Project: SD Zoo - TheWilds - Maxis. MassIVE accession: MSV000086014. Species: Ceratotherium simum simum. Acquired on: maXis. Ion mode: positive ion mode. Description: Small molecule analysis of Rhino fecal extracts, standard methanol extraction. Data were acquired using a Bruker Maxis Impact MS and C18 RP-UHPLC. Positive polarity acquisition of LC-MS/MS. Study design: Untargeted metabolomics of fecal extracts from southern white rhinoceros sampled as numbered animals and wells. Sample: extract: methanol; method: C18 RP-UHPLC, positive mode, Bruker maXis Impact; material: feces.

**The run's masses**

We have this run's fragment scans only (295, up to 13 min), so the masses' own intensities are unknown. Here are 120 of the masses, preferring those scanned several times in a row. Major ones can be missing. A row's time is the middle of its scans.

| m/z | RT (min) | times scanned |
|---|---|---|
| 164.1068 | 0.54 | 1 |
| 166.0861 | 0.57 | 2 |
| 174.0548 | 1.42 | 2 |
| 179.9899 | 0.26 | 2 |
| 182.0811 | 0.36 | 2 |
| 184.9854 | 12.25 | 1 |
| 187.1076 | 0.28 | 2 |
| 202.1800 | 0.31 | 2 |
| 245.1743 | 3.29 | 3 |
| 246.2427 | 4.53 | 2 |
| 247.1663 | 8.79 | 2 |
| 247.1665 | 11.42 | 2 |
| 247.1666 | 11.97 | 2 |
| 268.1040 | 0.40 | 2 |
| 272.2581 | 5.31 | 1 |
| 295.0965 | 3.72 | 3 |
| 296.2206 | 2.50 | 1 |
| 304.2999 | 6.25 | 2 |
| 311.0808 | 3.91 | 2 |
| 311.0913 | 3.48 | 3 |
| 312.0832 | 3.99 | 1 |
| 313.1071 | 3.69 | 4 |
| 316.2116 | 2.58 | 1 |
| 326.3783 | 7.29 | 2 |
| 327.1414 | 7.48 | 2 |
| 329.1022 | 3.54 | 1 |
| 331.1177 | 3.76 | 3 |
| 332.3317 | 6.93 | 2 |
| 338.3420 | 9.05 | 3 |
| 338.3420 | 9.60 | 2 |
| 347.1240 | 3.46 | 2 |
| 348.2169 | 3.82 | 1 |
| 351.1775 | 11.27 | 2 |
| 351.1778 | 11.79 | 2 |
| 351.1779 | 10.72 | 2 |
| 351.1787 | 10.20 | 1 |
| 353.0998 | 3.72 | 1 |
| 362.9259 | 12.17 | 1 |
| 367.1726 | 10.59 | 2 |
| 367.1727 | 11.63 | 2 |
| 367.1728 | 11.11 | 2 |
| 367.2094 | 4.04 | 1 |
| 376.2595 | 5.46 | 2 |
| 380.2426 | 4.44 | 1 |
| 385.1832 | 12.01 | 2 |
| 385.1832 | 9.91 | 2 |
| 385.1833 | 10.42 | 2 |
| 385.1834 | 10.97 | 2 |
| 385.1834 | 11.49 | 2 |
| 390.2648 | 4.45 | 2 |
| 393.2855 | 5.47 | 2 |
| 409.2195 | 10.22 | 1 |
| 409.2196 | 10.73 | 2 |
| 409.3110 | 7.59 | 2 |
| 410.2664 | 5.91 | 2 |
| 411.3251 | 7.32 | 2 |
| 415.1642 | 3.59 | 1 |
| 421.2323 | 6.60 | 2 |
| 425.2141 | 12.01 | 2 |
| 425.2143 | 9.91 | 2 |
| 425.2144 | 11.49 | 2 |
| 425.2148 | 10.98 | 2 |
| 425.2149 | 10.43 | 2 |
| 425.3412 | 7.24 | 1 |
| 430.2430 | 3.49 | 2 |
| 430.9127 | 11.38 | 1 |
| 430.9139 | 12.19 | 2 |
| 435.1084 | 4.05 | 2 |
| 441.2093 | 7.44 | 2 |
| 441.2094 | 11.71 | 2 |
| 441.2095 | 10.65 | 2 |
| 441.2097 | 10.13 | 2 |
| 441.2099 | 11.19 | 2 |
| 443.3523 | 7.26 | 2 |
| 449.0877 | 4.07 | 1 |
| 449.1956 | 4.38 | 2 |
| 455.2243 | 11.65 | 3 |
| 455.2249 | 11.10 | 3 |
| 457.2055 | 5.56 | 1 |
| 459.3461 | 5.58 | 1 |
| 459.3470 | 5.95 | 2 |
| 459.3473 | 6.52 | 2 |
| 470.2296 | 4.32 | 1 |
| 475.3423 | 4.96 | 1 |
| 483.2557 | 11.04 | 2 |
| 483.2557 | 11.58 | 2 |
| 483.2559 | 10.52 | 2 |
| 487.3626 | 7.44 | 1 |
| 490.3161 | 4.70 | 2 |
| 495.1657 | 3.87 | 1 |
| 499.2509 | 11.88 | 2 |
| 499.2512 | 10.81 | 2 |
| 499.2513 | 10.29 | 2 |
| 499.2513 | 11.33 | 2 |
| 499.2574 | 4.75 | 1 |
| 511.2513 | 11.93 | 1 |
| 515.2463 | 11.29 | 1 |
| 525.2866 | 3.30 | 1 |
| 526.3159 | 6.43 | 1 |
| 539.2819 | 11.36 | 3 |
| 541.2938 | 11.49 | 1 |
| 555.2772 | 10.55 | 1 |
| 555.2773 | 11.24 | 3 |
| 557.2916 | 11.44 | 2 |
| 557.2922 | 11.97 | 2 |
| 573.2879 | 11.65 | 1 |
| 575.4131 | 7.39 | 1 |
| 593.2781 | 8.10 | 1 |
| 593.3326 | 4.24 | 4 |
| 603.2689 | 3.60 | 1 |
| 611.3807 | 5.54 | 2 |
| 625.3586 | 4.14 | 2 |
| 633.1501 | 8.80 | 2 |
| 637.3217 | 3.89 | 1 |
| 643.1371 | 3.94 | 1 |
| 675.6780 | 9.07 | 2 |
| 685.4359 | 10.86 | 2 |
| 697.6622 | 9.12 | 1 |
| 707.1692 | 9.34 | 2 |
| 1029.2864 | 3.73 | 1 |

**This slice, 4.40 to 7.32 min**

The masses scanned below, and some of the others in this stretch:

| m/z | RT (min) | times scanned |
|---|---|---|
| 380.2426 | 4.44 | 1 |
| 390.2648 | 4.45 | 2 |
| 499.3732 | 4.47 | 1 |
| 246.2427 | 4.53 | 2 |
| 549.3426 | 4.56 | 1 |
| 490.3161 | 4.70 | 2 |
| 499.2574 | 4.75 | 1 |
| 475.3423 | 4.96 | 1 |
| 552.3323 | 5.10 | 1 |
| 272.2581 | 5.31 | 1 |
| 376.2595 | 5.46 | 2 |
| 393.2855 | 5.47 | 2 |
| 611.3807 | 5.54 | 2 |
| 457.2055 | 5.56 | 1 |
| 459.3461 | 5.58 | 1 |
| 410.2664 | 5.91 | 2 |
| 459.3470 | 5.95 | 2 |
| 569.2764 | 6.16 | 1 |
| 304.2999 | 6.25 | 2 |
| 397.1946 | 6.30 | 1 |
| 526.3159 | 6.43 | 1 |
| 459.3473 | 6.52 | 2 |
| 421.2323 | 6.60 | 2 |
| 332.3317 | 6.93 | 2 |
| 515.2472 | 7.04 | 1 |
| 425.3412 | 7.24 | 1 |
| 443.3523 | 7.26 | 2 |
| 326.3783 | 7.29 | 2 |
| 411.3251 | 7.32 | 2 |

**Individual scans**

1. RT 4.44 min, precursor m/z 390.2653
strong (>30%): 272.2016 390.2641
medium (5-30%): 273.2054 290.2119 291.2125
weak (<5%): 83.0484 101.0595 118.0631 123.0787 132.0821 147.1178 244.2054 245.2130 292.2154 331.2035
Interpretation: Ion C23H36NO4+, likely [M+H]+ of C23H35NO4; structure open. Confidence 0.80.
Peak assignments:
m/z 390.2641 precursor
m/z 290.2119 C18H28NO2+ (loss of C5H8O2)
m/z 272.2016 C18H26NO+ (loss of C5H10O3)
m/z 101.0595 C5H9O2+
m/z 83.0484 C5H7O+

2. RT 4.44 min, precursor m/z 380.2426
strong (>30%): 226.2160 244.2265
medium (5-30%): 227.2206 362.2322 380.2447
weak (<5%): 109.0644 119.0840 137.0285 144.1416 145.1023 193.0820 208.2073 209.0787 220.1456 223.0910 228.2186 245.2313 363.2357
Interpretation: Ion C21H34NO5+, likely [M+H]+ of C21H33NO5; structure open. Confidence 0.72.
Peak assignments:
m/z 380.2447 precursor
m/z 362.2322 C21H32NO4+ (loss of H2O)
m/z 244.2265 C14H30NO2+ (loss of C7H4O3)
m/z 226.2160 C14H28NO+ (loss of C7H6O4)

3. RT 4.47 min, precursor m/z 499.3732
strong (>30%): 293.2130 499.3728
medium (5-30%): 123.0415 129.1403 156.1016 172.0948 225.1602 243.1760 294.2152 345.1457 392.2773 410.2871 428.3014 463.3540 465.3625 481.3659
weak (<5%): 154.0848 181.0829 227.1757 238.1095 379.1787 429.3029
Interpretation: Ion formula C27H51N2O6+; adduct and structure open. A better scan would help confirm this.

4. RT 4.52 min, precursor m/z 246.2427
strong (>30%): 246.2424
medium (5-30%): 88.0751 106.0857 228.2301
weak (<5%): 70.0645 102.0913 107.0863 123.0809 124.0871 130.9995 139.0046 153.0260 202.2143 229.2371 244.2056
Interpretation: Ion formula C14H32NO2+; adduct and structure open. A better scan would help confirm this.

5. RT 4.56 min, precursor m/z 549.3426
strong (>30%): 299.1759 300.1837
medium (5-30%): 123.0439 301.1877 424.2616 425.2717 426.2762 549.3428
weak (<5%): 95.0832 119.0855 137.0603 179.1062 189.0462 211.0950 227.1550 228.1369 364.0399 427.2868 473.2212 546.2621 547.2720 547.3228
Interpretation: Tentative formulas, best first: C32H45N4O4+, score 0.09.

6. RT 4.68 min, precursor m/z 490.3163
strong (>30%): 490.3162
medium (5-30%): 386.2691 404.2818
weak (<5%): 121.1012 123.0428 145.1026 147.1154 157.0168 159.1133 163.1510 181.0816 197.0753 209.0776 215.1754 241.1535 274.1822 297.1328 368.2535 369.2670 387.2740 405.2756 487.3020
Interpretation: Best ion formula, uncertain: C28H44NO6+. A better scan would help confirm this.

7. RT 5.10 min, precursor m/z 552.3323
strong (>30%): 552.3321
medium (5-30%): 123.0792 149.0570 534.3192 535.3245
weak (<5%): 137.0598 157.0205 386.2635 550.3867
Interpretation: Best ion formula, uncertain: C33H46NO6+. A better scan would help confirm this.

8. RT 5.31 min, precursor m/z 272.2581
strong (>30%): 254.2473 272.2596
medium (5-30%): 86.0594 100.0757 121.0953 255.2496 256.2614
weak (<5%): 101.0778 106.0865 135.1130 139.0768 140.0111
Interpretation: Ion C16H34NO2+, likely [M+H]+ of C16H33NO2; structure open. Confidence 0.79.
Candidates for C16H33NO2 [M+H]+, with the chance of each:
CCCCCCCCCCCCN1CCOC(O)C1 (in silico), p=0.11
something else, p=0.89
Peak assignments:
m/z 272.2596 precursor
m/z 254.2473 C16H32NO+ (loss of H2O)
m/z 106.0865 C4H12NO2+ (loss of C12H22)
m/z 100.0757 C5H10NO+ (loss of C11H24O)
m/z 86.0594 C4H8NO+ (loss of C12H26O)

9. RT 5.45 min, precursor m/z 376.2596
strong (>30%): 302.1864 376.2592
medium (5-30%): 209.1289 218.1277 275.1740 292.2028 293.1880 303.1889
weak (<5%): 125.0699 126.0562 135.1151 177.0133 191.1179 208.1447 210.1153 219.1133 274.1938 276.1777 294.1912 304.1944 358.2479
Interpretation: [M+H]+ of C21H33N3O3, probably CC(C)(C)C(=O)Nc1cc(NC(=O)C(C)(C)C)cc(NC(=O)C(C)(C)C)c1. Confidence 0.71.
Candidates for C21H33N3O3 [M+H]+, with the chance of each:
CC(C)(C)C(=O)Nc1cc(NC(=O)C(C)(C)C)cc(NC(=O)C(C)(C)C)c1, p=0.71
something else, p=0.29
Peak assignments:
m/z 376.2592 precursor
m/z 358.2479 C21H32N3O2+ (loss of H2O)
m/z 302.1864 C17H24N3O2+ (loss of C4H10O)
m/z 293.1880 C19H23N3+•
m/z 275.1740 C16H23N2O2+ (loss of C5H11NO)
m/z 219.1133 C12H15N2O2+ (loss of C9H19NO)
m/z 218.1277 C12H16N3O+ (loss of C9H18O2)
m/z 209.1289 C11H17N2O2+ (loss of C10H17NO)
m/z 208.1447 C11H18N3O+ (loss of C10H16O2)
m/z 191.1179 C11H15N2O+ (loss of C10H19NO2)
m/z 125.0699 C6H9N2O+

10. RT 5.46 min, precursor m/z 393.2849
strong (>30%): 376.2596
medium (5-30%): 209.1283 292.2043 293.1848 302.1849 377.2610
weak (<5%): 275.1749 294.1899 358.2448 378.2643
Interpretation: Elutes with scan 9, and together they fit one molecule, C21H33N3O3, as [M+H]+ there and [M+NH4]+ here. [M+NH4]+ of C21H33N3O3; best candidate, uncertain: CC(C)(C)C(=O)Nc1cc(NC(=O)C(C)(C)C)cc(NC(=O)C(C)(C)C)c1. Confidence 0.67.
Candidates for C21H33N3O3 [M+NH4]+, with the chance of each:
CC(C)(C)C(=O)Nc1cc(NC(=O)C(C)(C)C)cc(NC(=O)C(C)(C)C)c1, p=0.67
N-[3,5-bis(2-methylbutanoylamino)phenyl]-2-methylbutanamide, CCC(C)C(=O)Nc1cc(NC(=O)C(C)CC)cc(NC(=O)C(C)CC)c1, p=0.05
something else, p=0.28
Peak assignments:
m/z 376.2596 C21H34N3O3+ (loss of NH3)
m/z 293.1848 C16H25N2O3+ (loss of C5H12N2)
m/z 292.2043 C18H28O3+•
m/z 209.1283 C11H17N2O2+ (loss of C10H20N2O)

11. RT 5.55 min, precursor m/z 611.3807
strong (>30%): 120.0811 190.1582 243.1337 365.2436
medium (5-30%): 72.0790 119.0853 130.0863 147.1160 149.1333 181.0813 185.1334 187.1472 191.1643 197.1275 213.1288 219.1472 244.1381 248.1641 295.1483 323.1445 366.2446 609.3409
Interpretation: Fragments with one fitting formula: 147.1160 C11H15+, 130.0863 C6H12NO2+, 120.0811 C8H10N+, 119.0853 C9H11+.

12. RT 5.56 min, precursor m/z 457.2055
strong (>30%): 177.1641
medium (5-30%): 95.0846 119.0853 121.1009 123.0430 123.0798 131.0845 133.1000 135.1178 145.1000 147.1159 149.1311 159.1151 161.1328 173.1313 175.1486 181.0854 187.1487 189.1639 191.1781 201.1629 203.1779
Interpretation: Neutral losses: C12H20O10 to 133.1000. Fragments with one fitting formula: 161.1328 C12H17+, 147.1159 C11H15+, 121.1009 C9H13+, 119.0853 C9H11+, 95.0846 C7H11+.

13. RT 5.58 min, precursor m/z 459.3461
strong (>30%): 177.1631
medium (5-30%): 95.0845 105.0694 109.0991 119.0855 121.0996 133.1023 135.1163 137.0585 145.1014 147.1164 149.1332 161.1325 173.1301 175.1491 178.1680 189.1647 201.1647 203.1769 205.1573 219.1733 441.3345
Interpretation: Ion C29H47O4+, likely [M+H]+ of C29H46O4; structure open. A better scan would help confirm this. Confidence 0.90.
Peak assignments:
m/z 441.3345 C29H45O3+ (loss of H2O)
m/z 219.1733 C15H23O+
m/z 177.1631 C13H21+
m/z 161.1325 C12H17+
m/z 149.1332 C11H17+
m/z 147.1164 C11H15+
m/z 145.1014 C11H13+
m/z 135.1163 C10H15+
m/z 119.0855 C9H11+
m/z 105.0694 C8H9+
m/z 95.0845 C7H11+

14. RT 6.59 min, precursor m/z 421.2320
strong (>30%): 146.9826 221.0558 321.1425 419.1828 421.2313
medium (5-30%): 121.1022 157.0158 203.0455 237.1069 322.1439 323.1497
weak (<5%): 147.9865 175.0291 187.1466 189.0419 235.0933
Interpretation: [M+Na]+ of C18H39O7P, probably Tri(butoxyethyl)phosphate, CCCCOCCOP(=O)(OCCOCCCC)OCCOCCCC. A better scan would help confirm this. Confidence 0.79.
Candidates for C18H39O7P [M+Na]+, with the chance of each:
Tri(butoxyethyl)phosphate, CCCCOCCOP(=O)(OCCOCCCC)OCCOCCCC, p=0.79
tris(6-hydroxyhexyl) phosphate, O=P(OCCCCCCO)(OCCCCCCO)OCCCCCCO, p=0.03
something else, p=0.18
Peak assignments:
m/z 421.2313 precursor
m/z 321.1425 C12H27NaO6P+ (loss of C6H12O)
m/z 146.9826 C2H5NaO4P+

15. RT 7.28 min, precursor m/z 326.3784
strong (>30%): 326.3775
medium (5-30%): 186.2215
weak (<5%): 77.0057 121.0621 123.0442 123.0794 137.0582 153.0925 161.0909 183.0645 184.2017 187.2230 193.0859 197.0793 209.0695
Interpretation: [M]+ of C22H48N; a weak lead is Didecyl-dimethylammonium, CCCCCCCCCC[N+](C)(C)CCCCCCCCCC or something close to it. A better scan would help confirm this. Confidence 0.59.
Peak assignments:
m/z 326.3775 precursor
m/z 186.2215 C12H28N+ (loss of C10H20)

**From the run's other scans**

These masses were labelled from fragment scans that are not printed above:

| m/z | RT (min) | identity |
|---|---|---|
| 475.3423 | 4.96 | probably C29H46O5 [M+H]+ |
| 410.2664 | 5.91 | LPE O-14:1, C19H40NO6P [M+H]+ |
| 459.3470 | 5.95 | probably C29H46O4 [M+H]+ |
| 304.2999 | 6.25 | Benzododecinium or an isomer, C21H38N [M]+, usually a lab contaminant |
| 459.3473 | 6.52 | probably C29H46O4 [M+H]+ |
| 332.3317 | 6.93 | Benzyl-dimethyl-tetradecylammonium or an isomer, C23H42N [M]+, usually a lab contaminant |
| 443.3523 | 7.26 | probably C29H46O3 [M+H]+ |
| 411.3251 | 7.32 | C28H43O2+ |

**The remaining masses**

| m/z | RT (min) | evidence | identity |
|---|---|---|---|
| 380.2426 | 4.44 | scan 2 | probably C21H33NO5 [M+H]+ |
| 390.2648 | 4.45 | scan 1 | probably C23H35NO4 [M+H]+ |
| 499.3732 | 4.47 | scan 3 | probably C27H51N2O6+ |
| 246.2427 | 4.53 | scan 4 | probably C14H32NO2+ |
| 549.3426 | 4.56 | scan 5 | no label |
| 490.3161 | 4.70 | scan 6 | tentatively C28H44NO6+ |
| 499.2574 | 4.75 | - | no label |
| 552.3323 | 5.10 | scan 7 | tentatively C33H46NO6+ |
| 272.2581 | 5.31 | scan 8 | probably C16H33NO2 [M+H]+ |
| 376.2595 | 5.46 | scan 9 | likely CC(C)(C)C(=O)Nc1cc(NC(=O)C(C)(C)C)cc(NC(=O)C(C)(C)C)c1, C21H33N3O3 [M+H]+, usually a lab contaminant |
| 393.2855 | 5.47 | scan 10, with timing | probably [M+NH4]+ of the molecule that gives 376.2595 (C21H33N3O3), usually a lab contaminant |
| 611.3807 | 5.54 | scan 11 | no label |
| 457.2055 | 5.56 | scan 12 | no label |
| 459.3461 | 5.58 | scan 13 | probably C29H46O4 [M+H]+ |
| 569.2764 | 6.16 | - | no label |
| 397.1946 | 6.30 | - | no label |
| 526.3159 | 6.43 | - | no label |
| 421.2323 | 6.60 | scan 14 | likely Tri(butoxyethyl)phosphate, C18H39O7P [M+Na]+, usually a lab contaminant |
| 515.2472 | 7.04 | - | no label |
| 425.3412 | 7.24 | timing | probably [M+H-H2O]+ of the molecule that gives 443.3523 (C29H46O3) |
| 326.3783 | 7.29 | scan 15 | tentatively Didecyl-dimethylammonium or an isomer, C22H48N [M]+, usually a lab contaminant |

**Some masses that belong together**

- At 5.46 min, 2 masses probably come from one molecule, likely CC(C)(C)C(=O)Nc1cc(NC(=O)C(C)(C)C)cc(NC(=O)C(C)(C)C)c1 (C21H33N3O3), usually a lab contaminant: 376.2595 [M+H]+ and 393.2855 [M+NH4]+.
- At 7.26 min, 2 masses probably come from one molecule, C29H46O3: 443.3523 [M+H]+ and 425.3412 [M+H-H2O]+.